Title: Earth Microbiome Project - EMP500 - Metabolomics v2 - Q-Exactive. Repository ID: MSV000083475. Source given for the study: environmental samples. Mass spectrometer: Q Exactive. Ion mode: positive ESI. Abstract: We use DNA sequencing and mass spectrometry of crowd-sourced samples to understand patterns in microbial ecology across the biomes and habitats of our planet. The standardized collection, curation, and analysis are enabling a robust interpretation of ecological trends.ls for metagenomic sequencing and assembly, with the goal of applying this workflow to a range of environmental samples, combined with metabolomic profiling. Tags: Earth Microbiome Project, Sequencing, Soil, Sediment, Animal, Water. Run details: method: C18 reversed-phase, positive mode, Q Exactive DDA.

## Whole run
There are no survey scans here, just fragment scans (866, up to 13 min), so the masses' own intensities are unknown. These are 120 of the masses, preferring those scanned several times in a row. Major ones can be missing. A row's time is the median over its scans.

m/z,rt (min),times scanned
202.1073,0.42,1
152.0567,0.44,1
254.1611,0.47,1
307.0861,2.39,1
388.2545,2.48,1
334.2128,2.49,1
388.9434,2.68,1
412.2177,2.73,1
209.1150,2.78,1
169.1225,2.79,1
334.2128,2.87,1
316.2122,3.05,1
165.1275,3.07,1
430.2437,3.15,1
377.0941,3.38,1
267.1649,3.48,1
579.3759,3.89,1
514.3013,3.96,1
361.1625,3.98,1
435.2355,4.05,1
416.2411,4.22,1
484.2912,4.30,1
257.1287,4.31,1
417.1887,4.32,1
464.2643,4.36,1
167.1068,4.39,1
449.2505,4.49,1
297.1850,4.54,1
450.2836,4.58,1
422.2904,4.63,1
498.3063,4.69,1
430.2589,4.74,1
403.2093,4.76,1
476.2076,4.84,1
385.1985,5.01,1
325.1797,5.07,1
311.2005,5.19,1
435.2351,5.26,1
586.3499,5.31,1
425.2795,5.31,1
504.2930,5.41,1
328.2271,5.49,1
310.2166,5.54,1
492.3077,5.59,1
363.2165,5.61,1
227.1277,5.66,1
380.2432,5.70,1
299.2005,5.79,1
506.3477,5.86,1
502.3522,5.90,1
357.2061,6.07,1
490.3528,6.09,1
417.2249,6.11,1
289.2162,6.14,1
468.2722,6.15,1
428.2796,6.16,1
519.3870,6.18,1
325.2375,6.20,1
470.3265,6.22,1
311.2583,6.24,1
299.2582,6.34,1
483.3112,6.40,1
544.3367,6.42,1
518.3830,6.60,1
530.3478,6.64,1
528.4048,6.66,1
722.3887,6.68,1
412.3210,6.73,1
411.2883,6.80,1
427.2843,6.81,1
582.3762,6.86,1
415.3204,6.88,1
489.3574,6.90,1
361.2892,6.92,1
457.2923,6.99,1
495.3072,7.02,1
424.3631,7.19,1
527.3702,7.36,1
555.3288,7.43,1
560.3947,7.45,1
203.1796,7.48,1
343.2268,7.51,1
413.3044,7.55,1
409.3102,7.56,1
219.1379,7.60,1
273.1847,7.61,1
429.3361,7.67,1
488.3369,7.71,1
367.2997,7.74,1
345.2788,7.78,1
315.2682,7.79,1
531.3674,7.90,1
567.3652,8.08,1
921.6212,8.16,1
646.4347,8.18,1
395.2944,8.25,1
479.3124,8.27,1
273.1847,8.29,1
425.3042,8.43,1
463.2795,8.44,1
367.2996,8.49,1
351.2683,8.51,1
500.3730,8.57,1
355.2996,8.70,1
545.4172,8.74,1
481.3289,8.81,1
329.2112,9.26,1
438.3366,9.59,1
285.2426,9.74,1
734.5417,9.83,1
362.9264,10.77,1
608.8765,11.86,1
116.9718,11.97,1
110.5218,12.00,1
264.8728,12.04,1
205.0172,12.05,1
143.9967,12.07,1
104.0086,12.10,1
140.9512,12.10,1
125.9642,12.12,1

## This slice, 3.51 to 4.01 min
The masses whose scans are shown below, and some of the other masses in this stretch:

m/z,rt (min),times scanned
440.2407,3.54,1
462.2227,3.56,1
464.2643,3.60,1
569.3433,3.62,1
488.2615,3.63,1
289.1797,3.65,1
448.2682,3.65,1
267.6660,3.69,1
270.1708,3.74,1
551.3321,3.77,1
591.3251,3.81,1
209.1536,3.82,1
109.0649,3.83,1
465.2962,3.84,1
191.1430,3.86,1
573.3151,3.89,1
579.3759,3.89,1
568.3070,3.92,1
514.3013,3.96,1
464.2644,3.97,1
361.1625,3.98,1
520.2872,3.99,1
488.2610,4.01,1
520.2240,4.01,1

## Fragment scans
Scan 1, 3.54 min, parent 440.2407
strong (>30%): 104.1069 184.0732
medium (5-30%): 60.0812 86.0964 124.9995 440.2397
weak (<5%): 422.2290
A weak lead: PC 11:0, C19H38NO8P, [M+H]+.
Peak assignments: 440.2397 = precursor; 184.0732 = C5H15NO4P+; 124.9995 = C2H6O4P+; 104.1069 = C5H14NO+; 86.0964 = C5H12N+; 60.0812 = C3H10N+

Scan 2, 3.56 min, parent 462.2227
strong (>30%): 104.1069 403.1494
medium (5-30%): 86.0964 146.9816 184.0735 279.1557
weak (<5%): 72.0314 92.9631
Elutes with scan 1, and together they fit one molecule, C19H38NO8P, as [M+H]+ there and [M+Na]+ here. Likely the lipid PC 11:0 (C19H38NO8P, [M+Na]+).
Peak assignments: 403.1494 = C16H29NaO8P+; 279.1557 = C14H24NaO4+; 146.9816 = C2H5NaO4P+; 104.1069 = C5H14NO+; 86.0964 = C5H12N+

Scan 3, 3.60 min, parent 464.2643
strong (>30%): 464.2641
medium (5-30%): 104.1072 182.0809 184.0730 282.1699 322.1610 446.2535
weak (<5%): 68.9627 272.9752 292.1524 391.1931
Ion C25H38NO7+; neutral C25H37NO7, RDBE 8; structure open.
Peak assignments: 464.2641 = precursor; 446.2535 = C25H36NO6+; 282.1699 = C15H24NO4+; 182.0809 = C9H12NO3+; 104.1072 = C5H14NO+

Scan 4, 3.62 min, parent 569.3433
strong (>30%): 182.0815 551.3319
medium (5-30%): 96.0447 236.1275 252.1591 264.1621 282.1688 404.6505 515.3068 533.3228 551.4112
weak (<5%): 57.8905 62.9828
Ion C29H49N2O9+, likely [M+H]+ of C29H48N2O9; structure open.
Peak assignments: 551.3319 = C29H47N2O8+; 533.3228 = C29H45N2O7+; 252.1591 = C14H22NO3+; 236.1275 = C13H18NO3+; 182.0815 = C9H12NO3+; 96.0447 = C5H6NO+

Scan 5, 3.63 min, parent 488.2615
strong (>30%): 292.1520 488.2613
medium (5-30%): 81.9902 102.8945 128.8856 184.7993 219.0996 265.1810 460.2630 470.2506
Tentative composition C25H39NNaO7+.
Peak assignments: 488.2613 = precursor; 470.2506 = C25H37NNaO6+; 292.1520 = C14H23NNaO4+; 219.0996 = C11H16NaO3+; 81.9902 = CHNNaO2+

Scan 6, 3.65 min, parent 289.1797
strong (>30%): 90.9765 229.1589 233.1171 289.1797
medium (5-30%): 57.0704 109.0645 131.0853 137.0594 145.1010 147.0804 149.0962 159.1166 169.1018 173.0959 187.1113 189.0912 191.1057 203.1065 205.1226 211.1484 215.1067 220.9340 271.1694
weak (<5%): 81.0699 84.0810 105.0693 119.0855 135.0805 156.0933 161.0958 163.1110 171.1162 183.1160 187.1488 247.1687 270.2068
Ion formula C18H25O3+; adduct and structure open.
Peak assignments: 289.1797 = precursor; 271.1694 = C18H23O2+; 247.1687 = C16H23O2+; 233.1171 = C14H17O3+; 229.1589 = C16H21O+; 215.1067 = C14H15O2+; 211.1484 = C16H19+; 205.1226 = C13H17O2+; 203.1065 = C13H15O2+; 191.1057 = C12H15O2+; 189.0912 = C12H13O2+; 187.1488 = C14H19+; 187.1113 = C13H15O+; 183.1160 = C14H15+; 173.0959 = C12H13O+; 171.1162 = C13H15+; 169.1018 = C13H13+; 163.1110 = C11H15O+; 161.0958 = C11H13O+; 159.1166 = C12H15+; 149.0962 = C10H13O+; 147.0804 = C10H11O+; 145.1010 = C11H13+; 137.0594 = C8H9O2+; 131.0853 = C10H11+; 119.0855 = C9H11+; 109.0645 = C7H9O+; 105.0693 = C8H9+; 81.0699 = C6H9+; 57.0704 = C4H9+

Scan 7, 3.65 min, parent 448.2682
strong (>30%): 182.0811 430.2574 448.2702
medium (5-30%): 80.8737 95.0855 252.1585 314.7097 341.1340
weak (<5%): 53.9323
Candidate ion formulas, none certain: C25H38NO6+, score 0.83. The first would be C25H37NO6 as [M+H]+. Under C25H38NO6+: peaks explained: 430.2574 C25H36NO5+, 252.1585 C14H22NO3+, 182.0811 C9H12NO3+, 95.0855 C7H11+. Neutral losses: H2O to 430.2574.

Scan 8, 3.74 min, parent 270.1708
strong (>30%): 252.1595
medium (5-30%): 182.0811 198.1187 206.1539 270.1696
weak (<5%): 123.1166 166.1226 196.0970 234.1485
Ion C14H24NO4+, likely [M+H]+ of C14H23NO4; structure open.
Peak assignments: 270.1696 = precursor; 252.1595 = C14H22NO3+; 206.1539 = C13H20NO+; 182.0811 = C9H12NO3+

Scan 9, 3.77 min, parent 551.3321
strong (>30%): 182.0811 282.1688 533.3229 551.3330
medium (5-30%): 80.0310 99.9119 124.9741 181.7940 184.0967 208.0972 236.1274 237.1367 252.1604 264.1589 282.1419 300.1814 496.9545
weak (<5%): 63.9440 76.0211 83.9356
Ion C29H47N2O8+, likely [M+H]+ of C29H46N2O8; structure open.
Peak assignments: 551.3330 = precursor; 533.3229 = C29H45N2O7+; 300.1814 = C15H26NO5+; 264.1589 = C15H22NO3+; 252.1604 = C14H22NO3+; 237.1367 = C13H19NO3+•; 236.1274 = C13H18NO3+; 208.0972 = C11H14NO3+; 184.0967 = C9H14NO3+; 182.0811 = C9H12NO3+

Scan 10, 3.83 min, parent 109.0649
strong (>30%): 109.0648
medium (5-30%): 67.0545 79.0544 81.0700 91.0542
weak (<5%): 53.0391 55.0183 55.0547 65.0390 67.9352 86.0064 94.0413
Ion formula C7H9O+; adduct and structure open.
Peak assignments: 109.0648 = precursor; 91.0542 = C7H7+; 81.0700 = C6H9+; 79.0544 = C6H7+; 67.0545 = C5H7+; 65.0390 = C5H5+; 55.0183 = C3H3O+; 53.0391 = C4H5+

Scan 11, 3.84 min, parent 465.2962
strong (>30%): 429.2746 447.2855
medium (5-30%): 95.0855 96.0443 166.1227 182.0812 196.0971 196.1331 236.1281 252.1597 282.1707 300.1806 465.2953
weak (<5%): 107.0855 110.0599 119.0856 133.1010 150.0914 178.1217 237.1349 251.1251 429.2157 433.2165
Ion C25H41N2O6+, likely [M+H]+ of C25H40N2O6; structure open.
Peak assignments: 465.2953 = precursor; 447.2855 = C25H39N2O5+; 429.2746 = C25H37N2O4+; 300.1806 = C15H26NO5+; 282.1707 = C15H24NO4+; 252.1597 = C14H22NO3+; 236.1281 = C13H18NO3+; 196.1331 = C11H18NO2+; 196.0971 = C10H14NO3+; 182.0812 = C9H12NO3+; 178.1217 = C11H16NO+; 166.1227 = C10H16NO+; 150.0914 = C9H12NO+; 107.0855 = C8H11+; 96.0443 = C5H6NO+; 95.0855 = C7H11+

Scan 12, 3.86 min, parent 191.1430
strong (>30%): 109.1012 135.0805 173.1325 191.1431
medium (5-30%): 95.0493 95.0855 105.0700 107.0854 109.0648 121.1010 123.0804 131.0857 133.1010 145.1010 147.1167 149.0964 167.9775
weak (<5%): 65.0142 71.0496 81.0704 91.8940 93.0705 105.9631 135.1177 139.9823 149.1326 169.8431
Ion formula C13H19O+; adduct and structure open.
Peak assignments: 191.1431 = precursor; 173.1325 = C13H17+; 149.1326 = C11H17+; 149.0964 = C10H13O+; 147.1167 = C11H15+; 145.1010 = C11H13+; 135.1177 = C10H15+; 135.0805 = C9H11O+; 131.0857 = C10H11+; 123.0804 = C8H11O+; 109.1012 = C8H13+; 109.0648 = C7H9O+; 107.0854 = C8H11+; 105.0700 = C8H9+; 95.0855 = C7H11+; 95.0493 = C6H7O+; 93.0705 = C7H9+; 81.0704 = C6H9+; 71.0496 = C4H7O+

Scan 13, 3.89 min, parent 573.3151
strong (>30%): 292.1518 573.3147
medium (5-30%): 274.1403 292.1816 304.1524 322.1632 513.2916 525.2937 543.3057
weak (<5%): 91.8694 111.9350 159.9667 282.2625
Candidate ion formulas, none certain: C29H46N2NaO8+, score 0.13. Neutral losses: CH2O to 543.3057.

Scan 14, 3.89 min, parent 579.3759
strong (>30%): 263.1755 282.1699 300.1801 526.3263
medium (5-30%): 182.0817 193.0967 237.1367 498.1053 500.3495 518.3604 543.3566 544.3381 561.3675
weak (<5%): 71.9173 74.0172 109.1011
Ion C30H51N4O7+, likely [M+H]+ of C30H50N4O7; structure open.
Peak assignments: 544.3381 = C30H46N3O6+; 526.3263 = C30H44N3O5+; 518.3604 = C29H48N3O5+; 500.3495 = C29H46N3O4+; 300.1801 = C15H26NO5+; 282.1699 = C15H24NO4+; 263.1755 = C15H23N2O2+; 193.0967 = C10H13N2O2+; 182.0817 = C9H12NO3+; 109.1011 = C8H13+

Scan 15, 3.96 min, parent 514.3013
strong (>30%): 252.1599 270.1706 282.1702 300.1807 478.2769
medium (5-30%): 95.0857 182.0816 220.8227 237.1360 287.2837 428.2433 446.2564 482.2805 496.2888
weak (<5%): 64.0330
Ion C26H44NO9+, likely [M+H]+ of C26H43NO9; structure open.
Peak assignments: 496.2888 = C26H42NO8+; 428.2433 = C25H34NO5+; 300.1807 = C15H26NO5+; 282.1702 = C15H24NO4+; 270.1706 = C14H24NO4+; 252.1599 = C14H22NO3+; 182.0816 = C9H12NO3+; 95.0857 = C7H11+

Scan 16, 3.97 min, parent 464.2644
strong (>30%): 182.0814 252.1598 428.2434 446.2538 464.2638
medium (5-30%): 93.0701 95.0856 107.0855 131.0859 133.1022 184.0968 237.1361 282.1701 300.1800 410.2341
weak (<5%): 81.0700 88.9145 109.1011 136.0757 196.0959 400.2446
Ion C25H38NO7+, likely [M+H]+ of C25H37NO7; structure open.
Peak assignments: 464.2638 = precursor; 446.2538 = C25H36NO6+; 428.2434 = C25H34NO5+; 410.2341 = C25H32NO4+; 300.1800 = C15H26NO5+; 282.1701 = C15H24NO4+; 252.1598 = C14H22NO3+; 196.0959 = C10H14NO3+; 184.0968 = C9H14NO3+; 182.0814 = C9H12NO3+; 136.0757 = C8H10NO+; 131.0859 = C10H11+; 109.1011 = C8H13+; 107.0855 = C8H11+; 95.0856 = C7H11+; 93.0701 = C7H9+; 81.0700 = C6H9+

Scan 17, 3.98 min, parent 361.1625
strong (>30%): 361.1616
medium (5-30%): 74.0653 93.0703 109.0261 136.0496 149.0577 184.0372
Tentative composition C18H26NaO6+.
Peak assignments: 361.1616 = precursor; 184.0372 = C8H8O5+•; 149.0577 = C7H10NaO2+; 109.0261 = C4H6NaO2+; 93.0703 = C7H9+

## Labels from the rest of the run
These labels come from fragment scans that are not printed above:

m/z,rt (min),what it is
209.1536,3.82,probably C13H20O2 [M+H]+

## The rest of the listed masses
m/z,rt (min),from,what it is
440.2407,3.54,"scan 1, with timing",probably [M+H]+ of the molecule that gives 462.2227 (likely PC 11:0)
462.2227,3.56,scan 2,"likely PC 11:0, C19H38NO8P [M+Na]+"
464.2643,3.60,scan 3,C25H38NO7+
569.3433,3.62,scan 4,probably C29H48N2O9 [M+H]+
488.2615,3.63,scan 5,tentatively C25H39NNaO7+
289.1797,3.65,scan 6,C18H25O3+
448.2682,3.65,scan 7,unknown
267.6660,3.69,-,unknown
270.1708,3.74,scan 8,probably C14H23NO4 [M+H]+
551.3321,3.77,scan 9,probably C29H46N2O8 [M+H]+
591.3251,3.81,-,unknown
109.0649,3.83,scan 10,C7H9O+
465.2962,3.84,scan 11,probably C25H40N2O6 [M+H]+
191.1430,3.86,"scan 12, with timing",probably [M+H-H2O]+ of the molecule that gives 209.1536 (C13H20O2)
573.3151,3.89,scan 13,unknown
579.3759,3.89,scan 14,probably C30H50N4O7 [M+H]+
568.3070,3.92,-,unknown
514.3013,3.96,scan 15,probably C26H43NO9 [M+H]+
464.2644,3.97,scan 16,probably C25H37NO7 [M+H]+
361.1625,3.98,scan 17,tentatively C18H26NaO6+
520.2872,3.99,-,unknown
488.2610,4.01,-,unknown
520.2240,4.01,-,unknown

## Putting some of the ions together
- At 3.56 min, 2 masses probably come from one molecule, likely PC 11:0 (C19H38NO8P): 462.2227 [M+Na]+ and 440.2407 [M+H]+.
- At 3.82 min, 2 masses probably come from one molecule, C13H20O2: 209.1536 [M+H]+ and 191.1430 [M+H-H2O]+.